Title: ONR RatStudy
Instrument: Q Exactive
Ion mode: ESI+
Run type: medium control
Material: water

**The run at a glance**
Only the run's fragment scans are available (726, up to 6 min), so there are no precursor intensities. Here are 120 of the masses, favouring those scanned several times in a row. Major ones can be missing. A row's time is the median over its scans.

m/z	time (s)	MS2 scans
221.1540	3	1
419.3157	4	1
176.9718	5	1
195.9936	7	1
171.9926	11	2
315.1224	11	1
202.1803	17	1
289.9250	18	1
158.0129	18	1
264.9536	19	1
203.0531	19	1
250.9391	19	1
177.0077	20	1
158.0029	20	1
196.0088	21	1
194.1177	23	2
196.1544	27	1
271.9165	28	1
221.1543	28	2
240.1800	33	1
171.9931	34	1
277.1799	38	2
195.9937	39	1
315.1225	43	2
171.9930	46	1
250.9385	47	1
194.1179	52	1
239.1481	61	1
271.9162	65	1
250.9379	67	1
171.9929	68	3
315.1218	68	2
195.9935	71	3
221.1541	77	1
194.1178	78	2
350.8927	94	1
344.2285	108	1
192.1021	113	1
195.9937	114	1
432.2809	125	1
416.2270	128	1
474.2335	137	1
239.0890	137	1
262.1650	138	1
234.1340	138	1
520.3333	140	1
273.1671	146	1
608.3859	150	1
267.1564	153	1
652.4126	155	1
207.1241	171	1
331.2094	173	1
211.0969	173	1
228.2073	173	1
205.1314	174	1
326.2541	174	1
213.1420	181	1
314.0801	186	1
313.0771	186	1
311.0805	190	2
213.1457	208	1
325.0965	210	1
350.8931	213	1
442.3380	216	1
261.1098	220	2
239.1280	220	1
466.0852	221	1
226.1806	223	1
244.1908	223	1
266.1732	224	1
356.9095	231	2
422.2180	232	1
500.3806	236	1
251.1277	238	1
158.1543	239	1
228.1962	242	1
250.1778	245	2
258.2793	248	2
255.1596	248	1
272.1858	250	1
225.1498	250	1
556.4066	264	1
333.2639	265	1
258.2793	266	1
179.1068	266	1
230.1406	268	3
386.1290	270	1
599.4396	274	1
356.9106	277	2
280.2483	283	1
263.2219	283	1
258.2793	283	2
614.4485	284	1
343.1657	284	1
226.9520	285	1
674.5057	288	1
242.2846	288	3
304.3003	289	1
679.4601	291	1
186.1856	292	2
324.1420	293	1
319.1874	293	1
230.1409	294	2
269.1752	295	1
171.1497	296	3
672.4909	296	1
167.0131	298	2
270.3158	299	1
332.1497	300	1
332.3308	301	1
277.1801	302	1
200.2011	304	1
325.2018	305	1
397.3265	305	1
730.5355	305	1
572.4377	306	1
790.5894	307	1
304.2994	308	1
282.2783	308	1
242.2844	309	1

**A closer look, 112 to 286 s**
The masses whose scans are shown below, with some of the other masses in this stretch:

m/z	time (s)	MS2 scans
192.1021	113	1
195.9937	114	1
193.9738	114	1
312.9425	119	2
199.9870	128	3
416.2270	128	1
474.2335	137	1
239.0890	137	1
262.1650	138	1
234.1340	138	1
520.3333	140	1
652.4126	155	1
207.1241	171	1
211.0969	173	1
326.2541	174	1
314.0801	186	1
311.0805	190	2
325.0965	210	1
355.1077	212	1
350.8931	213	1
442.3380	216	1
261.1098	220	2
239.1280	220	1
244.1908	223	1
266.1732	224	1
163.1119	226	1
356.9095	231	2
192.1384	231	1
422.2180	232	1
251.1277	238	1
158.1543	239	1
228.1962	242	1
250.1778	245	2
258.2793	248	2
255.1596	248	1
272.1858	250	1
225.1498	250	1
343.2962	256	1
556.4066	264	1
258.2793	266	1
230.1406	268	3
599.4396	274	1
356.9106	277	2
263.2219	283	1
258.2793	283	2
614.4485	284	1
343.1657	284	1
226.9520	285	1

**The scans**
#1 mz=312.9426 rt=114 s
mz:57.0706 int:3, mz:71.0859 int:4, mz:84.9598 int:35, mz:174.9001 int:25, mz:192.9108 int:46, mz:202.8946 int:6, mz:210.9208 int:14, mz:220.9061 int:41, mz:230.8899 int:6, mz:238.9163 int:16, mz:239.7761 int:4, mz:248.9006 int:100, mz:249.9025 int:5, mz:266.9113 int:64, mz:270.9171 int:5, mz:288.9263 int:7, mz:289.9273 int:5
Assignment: Likely inorganic or metal-containing ion. Estimated probability 0.80.

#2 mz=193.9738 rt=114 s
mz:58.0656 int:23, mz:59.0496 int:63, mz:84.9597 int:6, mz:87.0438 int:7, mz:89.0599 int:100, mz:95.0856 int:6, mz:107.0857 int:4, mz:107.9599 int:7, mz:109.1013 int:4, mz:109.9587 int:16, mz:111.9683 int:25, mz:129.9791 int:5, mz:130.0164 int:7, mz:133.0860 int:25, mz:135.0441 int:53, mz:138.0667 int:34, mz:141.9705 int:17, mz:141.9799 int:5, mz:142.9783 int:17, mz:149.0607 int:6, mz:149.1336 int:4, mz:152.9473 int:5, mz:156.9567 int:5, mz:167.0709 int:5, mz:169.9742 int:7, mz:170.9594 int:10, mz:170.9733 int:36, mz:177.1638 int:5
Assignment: No confident match or formula.

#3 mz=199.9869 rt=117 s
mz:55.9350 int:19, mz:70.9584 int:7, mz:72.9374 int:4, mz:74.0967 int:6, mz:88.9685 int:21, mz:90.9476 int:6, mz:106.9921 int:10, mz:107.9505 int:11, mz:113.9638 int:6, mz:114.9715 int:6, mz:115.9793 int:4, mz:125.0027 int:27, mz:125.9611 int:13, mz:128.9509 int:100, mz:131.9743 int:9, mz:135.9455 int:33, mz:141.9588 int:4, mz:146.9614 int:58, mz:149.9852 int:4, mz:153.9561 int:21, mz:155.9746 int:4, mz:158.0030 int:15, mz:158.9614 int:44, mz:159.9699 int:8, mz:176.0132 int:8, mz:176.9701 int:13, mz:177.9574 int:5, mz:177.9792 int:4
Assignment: Likely inorganic or metal-containing ion. Estimated probability 0.80.

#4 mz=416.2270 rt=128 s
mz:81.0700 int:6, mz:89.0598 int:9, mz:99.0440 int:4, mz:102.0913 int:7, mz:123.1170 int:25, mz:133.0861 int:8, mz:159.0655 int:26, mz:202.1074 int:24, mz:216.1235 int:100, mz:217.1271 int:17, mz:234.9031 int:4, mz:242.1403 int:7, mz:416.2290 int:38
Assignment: Fragments: 216.1235 C10H18NO4+, 202.1074 C9H16NO4+, 159.0655 C7H11O4+, 123.1170 C9H15+. Ion C20H34NO8+, likely [M+H]+ of C20H33NO8; structure open. Estimated probability 0.94.

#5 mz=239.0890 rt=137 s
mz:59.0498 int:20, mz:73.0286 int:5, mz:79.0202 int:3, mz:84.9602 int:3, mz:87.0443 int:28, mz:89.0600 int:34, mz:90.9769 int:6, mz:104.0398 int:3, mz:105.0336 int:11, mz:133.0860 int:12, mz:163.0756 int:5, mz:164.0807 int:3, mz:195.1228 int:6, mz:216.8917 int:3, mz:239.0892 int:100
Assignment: [M+Na]+ of C10H16O5; best candidate, uncertain: Lactone G (AA-DEG), O=C1CCCCC(=O)OCCOCCO1. This ion alone may not settle the call. Estimated probability 0.57.

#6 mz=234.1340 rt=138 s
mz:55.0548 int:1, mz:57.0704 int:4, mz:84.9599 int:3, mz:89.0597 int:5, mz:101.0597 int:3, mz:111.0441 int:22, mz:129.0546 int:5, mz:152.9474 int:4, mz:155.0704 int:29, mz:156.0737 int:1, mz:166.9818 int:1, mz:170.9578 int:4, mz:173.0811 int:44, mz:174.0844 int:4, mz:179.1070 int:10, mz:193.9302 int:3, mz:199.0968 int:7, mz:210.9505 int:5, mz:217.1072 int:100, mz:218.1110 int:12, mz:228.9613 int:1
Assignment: Elutes with scan 5, and together they fit one molecule, C10H16O5, as [M+Na]+ there and [M+NH4]+ here. So this ion is probably C10H20NO5+.

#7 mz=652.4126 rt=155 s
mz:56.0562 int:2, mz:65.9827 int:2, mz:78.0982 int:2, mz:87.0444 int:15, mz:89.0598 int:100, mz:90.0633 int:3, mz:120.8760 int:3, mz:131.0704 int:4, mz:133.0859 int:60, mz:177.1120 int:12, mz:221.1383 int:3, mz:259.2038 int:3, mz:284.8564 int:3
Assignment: Fragments: 133.0859 C6H13O3+, 89.0598 C4H9O2+. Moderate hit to HO-PEG14-OH, OCCOCCOCCOCCOCCOCCOCCOCCOCCOCCOCCOCCOCCOCCO; C28H58O15 as [M+NH4]+. The formula is firmer than the structure.

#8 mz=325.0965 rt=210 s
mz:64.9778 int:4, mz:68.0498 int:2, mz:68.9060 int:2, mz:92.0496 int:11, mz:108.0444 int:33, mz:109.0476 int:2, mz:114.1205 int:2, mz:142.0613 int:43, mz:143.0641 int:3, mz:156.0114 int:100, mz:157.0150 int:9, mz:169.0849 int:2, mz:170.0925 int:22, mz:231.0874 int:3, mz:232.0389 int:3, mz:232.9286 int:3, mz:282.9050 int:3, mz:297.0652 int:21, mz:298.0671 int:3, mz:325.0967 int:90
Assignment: Assigned ions: 170.0925 C7H12N3O2+, 156.0114 C6H6NO2S+, 142.0613 C5H8N3O2+, 108.0444 C6H6NO+. Ion C13H17N4O4S+, likely [M+H]+ of C13H16N4O4S; structure open. Estimated probability 0.99. Likely class: Benzene and substituted derivatives.
Ranked candidates for C13H16N4O4S [M+H]+: CCOc1nc(NS(=O)(=O)c2ccc(N)cc2)cc(OC)n1 (in silico) (0.09); CCOc1cc(NS(=O)(=O)c2ccc(N)cc2)nc(OC)n1 (in silico) (0.05); CCOc1cc(OC)nc(NS(=O)(=O)c2ccc(N)cc2)n1 (in silico) (0.03); other (0.83)

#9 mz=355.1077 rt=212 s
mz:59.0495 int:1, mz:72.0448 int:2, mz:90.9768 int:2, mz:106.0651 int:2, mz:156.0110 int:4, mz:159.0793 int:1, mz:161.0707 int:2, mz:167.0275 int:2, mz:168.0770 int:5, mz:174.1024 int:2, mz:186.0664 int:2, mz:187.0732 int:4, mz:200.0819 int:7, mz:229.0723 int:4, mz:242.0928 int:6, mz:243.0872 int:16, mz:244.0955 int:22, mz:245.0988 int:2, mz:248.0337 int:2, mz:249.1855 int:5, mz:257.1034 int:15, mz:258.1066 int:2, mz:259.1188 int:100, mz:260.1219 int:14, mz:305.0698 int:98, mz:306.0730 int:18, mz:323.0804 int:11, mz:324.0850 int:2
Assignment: Fragment formulas: 305.0698 C13H13N4O3S+, 259.1188 C13H15N4O2+, 243.0872 C12H11N4O2+. Ion C14H19N4O5S+, likely [M+H]+ of C14H18N4O5S; structure open. Estimated probability 0.97.

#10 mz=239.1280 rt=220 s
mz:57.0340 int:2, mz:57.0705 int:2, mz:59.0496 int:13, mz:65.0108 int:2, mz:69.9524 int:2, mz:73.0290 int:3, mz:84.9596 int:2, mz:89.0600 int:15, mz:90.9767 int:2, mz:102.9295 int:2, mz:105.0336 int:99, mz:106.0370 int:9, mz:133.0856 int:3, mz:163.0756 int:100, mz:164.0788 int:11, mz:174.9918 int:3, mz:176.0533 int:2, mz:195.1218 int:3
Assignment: Assigned product ions: 163.0756 C10H11O2+, 105.0336 C7H5O+, 89.0600 C4H9O2+. Ion C13H19O4+, likely [M+H]+ of C13H18O4; structure open. Estimated probability 0.97.
Ranked candidates for C13H18O4 [M+H]+: 2-[2-(2-methoxyethoxy)ethoxy]-1-phenylethanone, COCCOCCOCC(=O)c1ccccc1 (0.14); 1-(2-hydroxypropoxy)propan-2-yl benzoate, CC(O)COCC(C)OC(=O)c1ccccc1 (0.09); other (0.77)

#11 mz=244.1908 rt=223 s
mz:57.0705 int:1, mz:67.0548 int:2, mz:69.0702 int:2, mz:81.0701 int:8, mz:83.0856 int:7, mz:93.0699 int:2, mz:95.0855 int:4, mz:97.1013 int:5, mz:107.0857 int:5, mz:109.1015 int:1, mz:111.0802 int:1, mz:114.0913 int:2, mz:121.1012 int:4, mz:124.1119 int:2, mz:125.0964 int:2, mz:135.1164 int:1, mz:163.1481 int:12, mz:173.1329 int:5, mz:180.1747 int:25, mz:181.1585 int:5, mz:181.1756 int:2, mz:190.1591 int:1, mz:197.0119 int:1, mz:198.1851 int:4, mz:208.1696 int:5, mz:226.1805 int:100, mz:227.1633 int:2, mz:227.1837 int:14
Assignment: Peaks explained: 226.1805 C13H24NO2+, 180.1747 C12H22N+. Ion C13H26NO3+, likely [M+H]+ of C13H25NO3; structure open. Estimated probability 0.98. Likely class: Fatty Acyls.
Ranked candidates for C13H25NO3 [M+H]+: 13-amino-13-oxotridecanoic acid, NC(=O)CCCCCCCCCCCC(=O)O (in silico) (0.21); other (0.79)

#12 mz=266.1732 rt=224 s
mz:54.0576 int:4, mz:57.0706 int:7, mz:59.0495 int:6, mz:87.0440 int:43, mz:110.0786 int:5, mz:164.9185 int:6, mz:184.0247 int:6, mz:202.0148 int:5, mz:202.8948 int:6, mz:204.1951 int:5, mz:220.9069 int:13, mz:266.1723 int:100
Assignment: Elutes with scan 11, and the two masses fit one molecule, C13H25NO3, as [M+H]+ there and [M+Na]+ here. The ion is then C13H25NNaO3+.

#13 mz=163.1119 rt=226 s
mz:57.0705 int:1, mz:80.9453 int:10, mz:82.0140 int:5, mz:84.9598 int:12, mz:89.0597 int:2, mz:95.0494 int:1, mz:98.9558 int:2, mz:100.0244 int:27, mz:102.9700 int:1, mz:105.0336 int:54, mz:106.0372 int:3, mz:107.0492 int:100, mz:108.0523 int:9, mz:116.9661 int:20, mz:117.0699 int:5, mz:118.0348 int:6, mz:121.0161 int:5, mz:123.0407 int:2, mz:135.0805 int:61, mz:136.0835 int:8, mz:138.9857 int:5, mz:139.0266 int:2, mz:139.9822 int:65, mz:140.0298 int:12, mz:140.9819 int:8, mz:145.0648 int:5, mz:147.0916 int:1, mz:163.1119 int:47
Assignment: Fragments: 135.0805 C9H11O+, 117.0699 C9H9+, 107.0492 C7H7O+, 105.0336 C7H5O+. The ion is C11H15O+. Estimated probability 0.99.

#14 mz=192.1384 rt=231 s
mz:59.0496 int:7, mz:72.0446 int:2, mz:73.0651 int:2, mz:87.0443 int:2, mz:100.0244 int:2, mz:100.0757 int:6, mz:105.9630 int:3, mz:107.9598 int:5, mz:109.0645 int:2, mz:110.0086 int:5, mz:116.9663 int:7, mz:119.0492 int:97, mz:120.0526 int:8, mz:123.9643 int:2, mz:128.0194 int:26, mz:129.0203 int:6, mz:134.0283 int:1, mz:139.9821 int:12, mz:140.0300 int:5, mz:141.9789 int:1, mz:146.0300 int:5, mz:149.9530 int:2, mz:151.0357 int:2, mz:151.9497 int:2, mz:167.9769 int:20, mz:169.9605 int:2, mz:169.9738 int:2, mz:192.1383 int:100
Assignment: Assigned ions: 119.0492 C8H7O+, 100.0757 C5H10NO+, 59.0496 C3H7O+. The ion is C12H18NO+. Estimated probability 1.00.

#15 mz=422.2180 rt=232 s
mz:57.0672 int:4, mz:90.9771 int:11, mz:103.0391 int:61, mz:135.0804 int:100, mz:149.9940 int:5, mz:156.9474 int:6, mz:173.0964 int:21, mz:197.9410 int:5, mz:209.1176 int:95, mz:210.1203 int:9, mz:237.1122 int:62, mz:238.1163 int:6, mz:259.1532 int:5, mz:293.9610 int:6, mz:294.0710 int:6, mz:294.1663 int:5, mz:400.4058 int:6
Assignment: Fragment formulas: 237.1122 C13H17O4+, 209.1176 C12H17O3+, 135.0804 C9H11O+, 103.0391 C4H7O3+. Ion C22H32NO7+, likely [M+NH4]+ of C22H28O7; structure open. Estimated probability 0.96.
Ranked candidates for C22H28O7 [M+NH4]+: CC(C)(c1ccc(OCC(O)CO)cc1)c1ccc(OCC(O)COC=O)cc1 (in silico) (0.19); CC(C)(c1ccc(OCC(O)CO)cc1)c1ccc(OCC(CO)OC=O)cc1 (in silico) (0.03); other (0.78)

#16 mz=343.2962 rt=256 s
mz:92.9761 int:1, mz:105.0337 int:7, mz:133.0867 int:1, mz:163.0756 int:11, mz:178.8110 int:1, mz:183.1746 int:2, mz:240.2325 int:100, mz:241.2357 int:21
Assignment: Fragment formulas: 240.2325 C15H30NO+, 163.0756 C10H11O2+, 105.0337 C7H5O+. The ion is C19H39N2O3+. Estimated probability 1.00.

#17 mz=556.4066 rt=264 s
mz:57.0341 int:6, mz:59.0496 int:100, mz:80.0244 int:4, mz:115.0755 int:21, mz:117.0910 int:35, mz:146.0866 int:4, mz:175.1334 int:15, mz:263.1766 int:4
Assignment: Fragment formulas: 117.0910 C6H13O2+, 59.0496 C3H7O+. Ion C27H58NO10+, likely [M+NH4]+ of C27H54O10; structure open. Estimated probability 0.95. Likely class: Organooxygen compounds.
Ranked candidates for C27H54O10 [M+NH4]+: CC(O)COC(C)COC(C)COC(C)COC(C)COC(C)COC(C)COC(C)COCC1CO1 (in silico) (0.11); CC(CO)OCC(C)OCC(C)OCC(C)OCC(C)OCC(C)OCC(C)OCC(C)OCC1CO1 (in silico) (0.03); other (0.86)

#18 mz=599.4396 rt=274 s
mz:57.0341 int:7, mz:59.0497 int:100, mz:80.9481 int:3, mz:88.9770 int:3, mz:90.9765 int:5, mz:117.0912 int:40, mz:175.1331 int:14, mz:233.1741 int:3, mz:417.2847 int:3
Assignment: Fragments: 117.0912 C6H13O2+, 59.0497 C3H7O+. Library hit: PPG (10); C30H62O11; [M+H]+; CC(O)COC(C)COC(C)COC(C)COC(C)COC(C)COC(C)COC(C)COC(C)COC(C)CO.

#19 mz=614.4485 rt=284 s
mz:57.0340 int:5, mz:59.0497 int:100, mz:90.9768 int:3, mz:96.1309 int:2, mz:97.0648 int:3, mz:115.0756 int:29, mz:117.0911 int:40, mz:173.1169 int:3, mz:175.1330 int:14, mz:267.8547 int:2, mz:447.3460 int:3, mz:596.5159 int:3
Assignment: Assigned product ions: 117.0911 C6H13O2+, 59.0497 C3H7O+. Ion C30H64NO11+, likely [M+NH4]+ of C30H60O11; structure open. Estimated probability 0.96.
Ranked candidates for C30H60O11 [M+NH4]+: CC(O)COC(C)COC(C)COC(C)COC(C)COC(C)COC(C)COC(C)COC(C)COCC1CO1 (in silico) (0.16); CC(CO)OCC(C)OCC(C)OCC(C)OCC(C)OCC(C)OCC(C)OCC(C)OCC(C)OCC1CO1 (in silico) (0.06); other (0.78)

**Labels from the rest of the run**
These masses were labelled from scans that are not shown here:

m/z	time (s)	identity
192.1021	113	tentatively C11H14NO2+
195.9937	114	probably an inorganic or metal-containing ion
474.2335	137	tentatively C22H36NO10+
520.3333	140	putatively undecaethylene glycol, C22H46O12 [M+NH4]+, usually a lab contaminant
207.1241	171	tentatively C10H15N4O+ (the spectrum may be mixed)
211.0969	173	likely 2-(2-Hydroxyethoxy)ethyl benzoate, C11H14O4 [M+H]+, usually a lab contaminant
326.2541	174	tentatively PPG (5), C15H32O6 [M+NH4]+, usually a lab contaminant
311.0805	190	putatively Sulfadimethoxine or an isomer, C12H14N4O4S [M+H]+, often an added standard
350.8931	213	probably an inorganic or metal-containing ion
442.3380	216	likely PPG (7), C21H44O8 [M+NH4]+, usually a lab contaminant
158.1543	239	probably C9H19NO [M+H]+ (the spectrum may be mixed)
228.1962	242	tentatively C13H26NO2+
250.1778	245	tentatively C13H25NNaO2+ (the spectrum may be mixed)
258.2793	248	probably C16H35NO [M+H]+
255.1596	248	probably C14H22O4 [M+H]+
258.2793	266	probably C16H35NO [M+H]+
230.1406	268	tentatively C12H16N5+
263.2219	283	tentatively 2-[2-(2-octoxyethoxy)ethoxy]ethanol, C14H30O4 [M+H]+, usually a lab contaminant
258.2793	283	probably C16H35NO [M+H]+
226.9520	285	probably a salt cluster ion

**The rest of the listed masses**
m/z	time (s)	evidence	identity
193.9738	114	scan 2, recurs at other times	unknown (perhaps background, or a peak's tail)
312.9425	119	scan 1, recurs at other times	probably an inorganic or metal-containing ion (perhaps background, or a peak's tail)
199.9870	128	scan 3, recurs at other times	probably an inorganic or metal-containing ion (perhaps background, or a peak's tail)
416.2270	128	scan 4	probably C20H33NO8 [M+H]+
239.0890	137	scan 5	tentatively Lactone G (AA-DEG), C10H16O5 [M+Na]+, usually a lab contaminant
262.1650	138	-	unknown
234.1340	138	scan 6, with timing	probably [M+NH4]+ of the molecule that gives 239.0890 (tentatively Lactone G (AA-DEG)), usually a lab contaminant
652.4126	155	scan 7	tentatively HO-PEG14-OH or an isomer, C28H58O15 [M+NH4]+, usually a lab contaminant
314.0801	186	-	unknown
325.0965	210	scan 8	probably C13H16N4O4S [M+H]+
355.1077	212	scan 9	probably C14H18N4O5S [M+H]+
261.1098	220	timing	probably [M+Na]+ of the molecule that gives 239.1280 (C13H18O4)
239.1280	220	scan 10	probably C13H18O4 [M+H]+
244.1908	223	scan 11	probably C13H25NO3 [M+H]+
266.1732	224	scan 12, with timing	probably [M+Na]+ of the molecule that gives 244.1908 (C13H25NO3)
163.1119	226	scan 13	C11H15O+
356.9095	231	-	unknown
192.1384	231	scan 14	C12H18NO+
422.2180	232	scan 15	probably C22H28O7 [M+NH4]+
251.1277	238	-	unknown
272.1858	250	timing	probably [M+NH4]+ of the molecule that gives 255.1596 (C14H22O4)
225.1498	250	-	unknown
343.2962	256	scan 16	C19H39N2O3+
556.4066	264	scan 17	probably C27H54O10 [M+NH4]+
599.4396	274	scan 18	putatively PPG (10), C30H62O11 [M+H]+, usually a lab contaminant
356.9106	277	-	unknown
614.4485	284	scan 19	probably C30H60O11 [M+NH4]+
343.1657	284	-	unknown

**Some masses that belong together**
- At 137 s, 2 masses probably come from one molecule, tentatively Lactone G (AA-DEG) (C10H16O5), usually a lab contaminant: 239.0890 [M+Na]+ and 234.1340 [M+NH4]+.
- At 220 s, 2 masses probably come from one molecule, C13H18O4: 239.1280 [M+H]+ and 261.1098 [M+Na]+.
- At 223 s, 2 masses probably come from one molecule, C13H25NO3: 244.1908 [M+H]+ and 266.1732 [M+Na]+.
- At 248 s, 2 masses probably come from one molecule, C14H22O4: 255.1596 [M+H]+ and 272.1858 [M+NH4]+.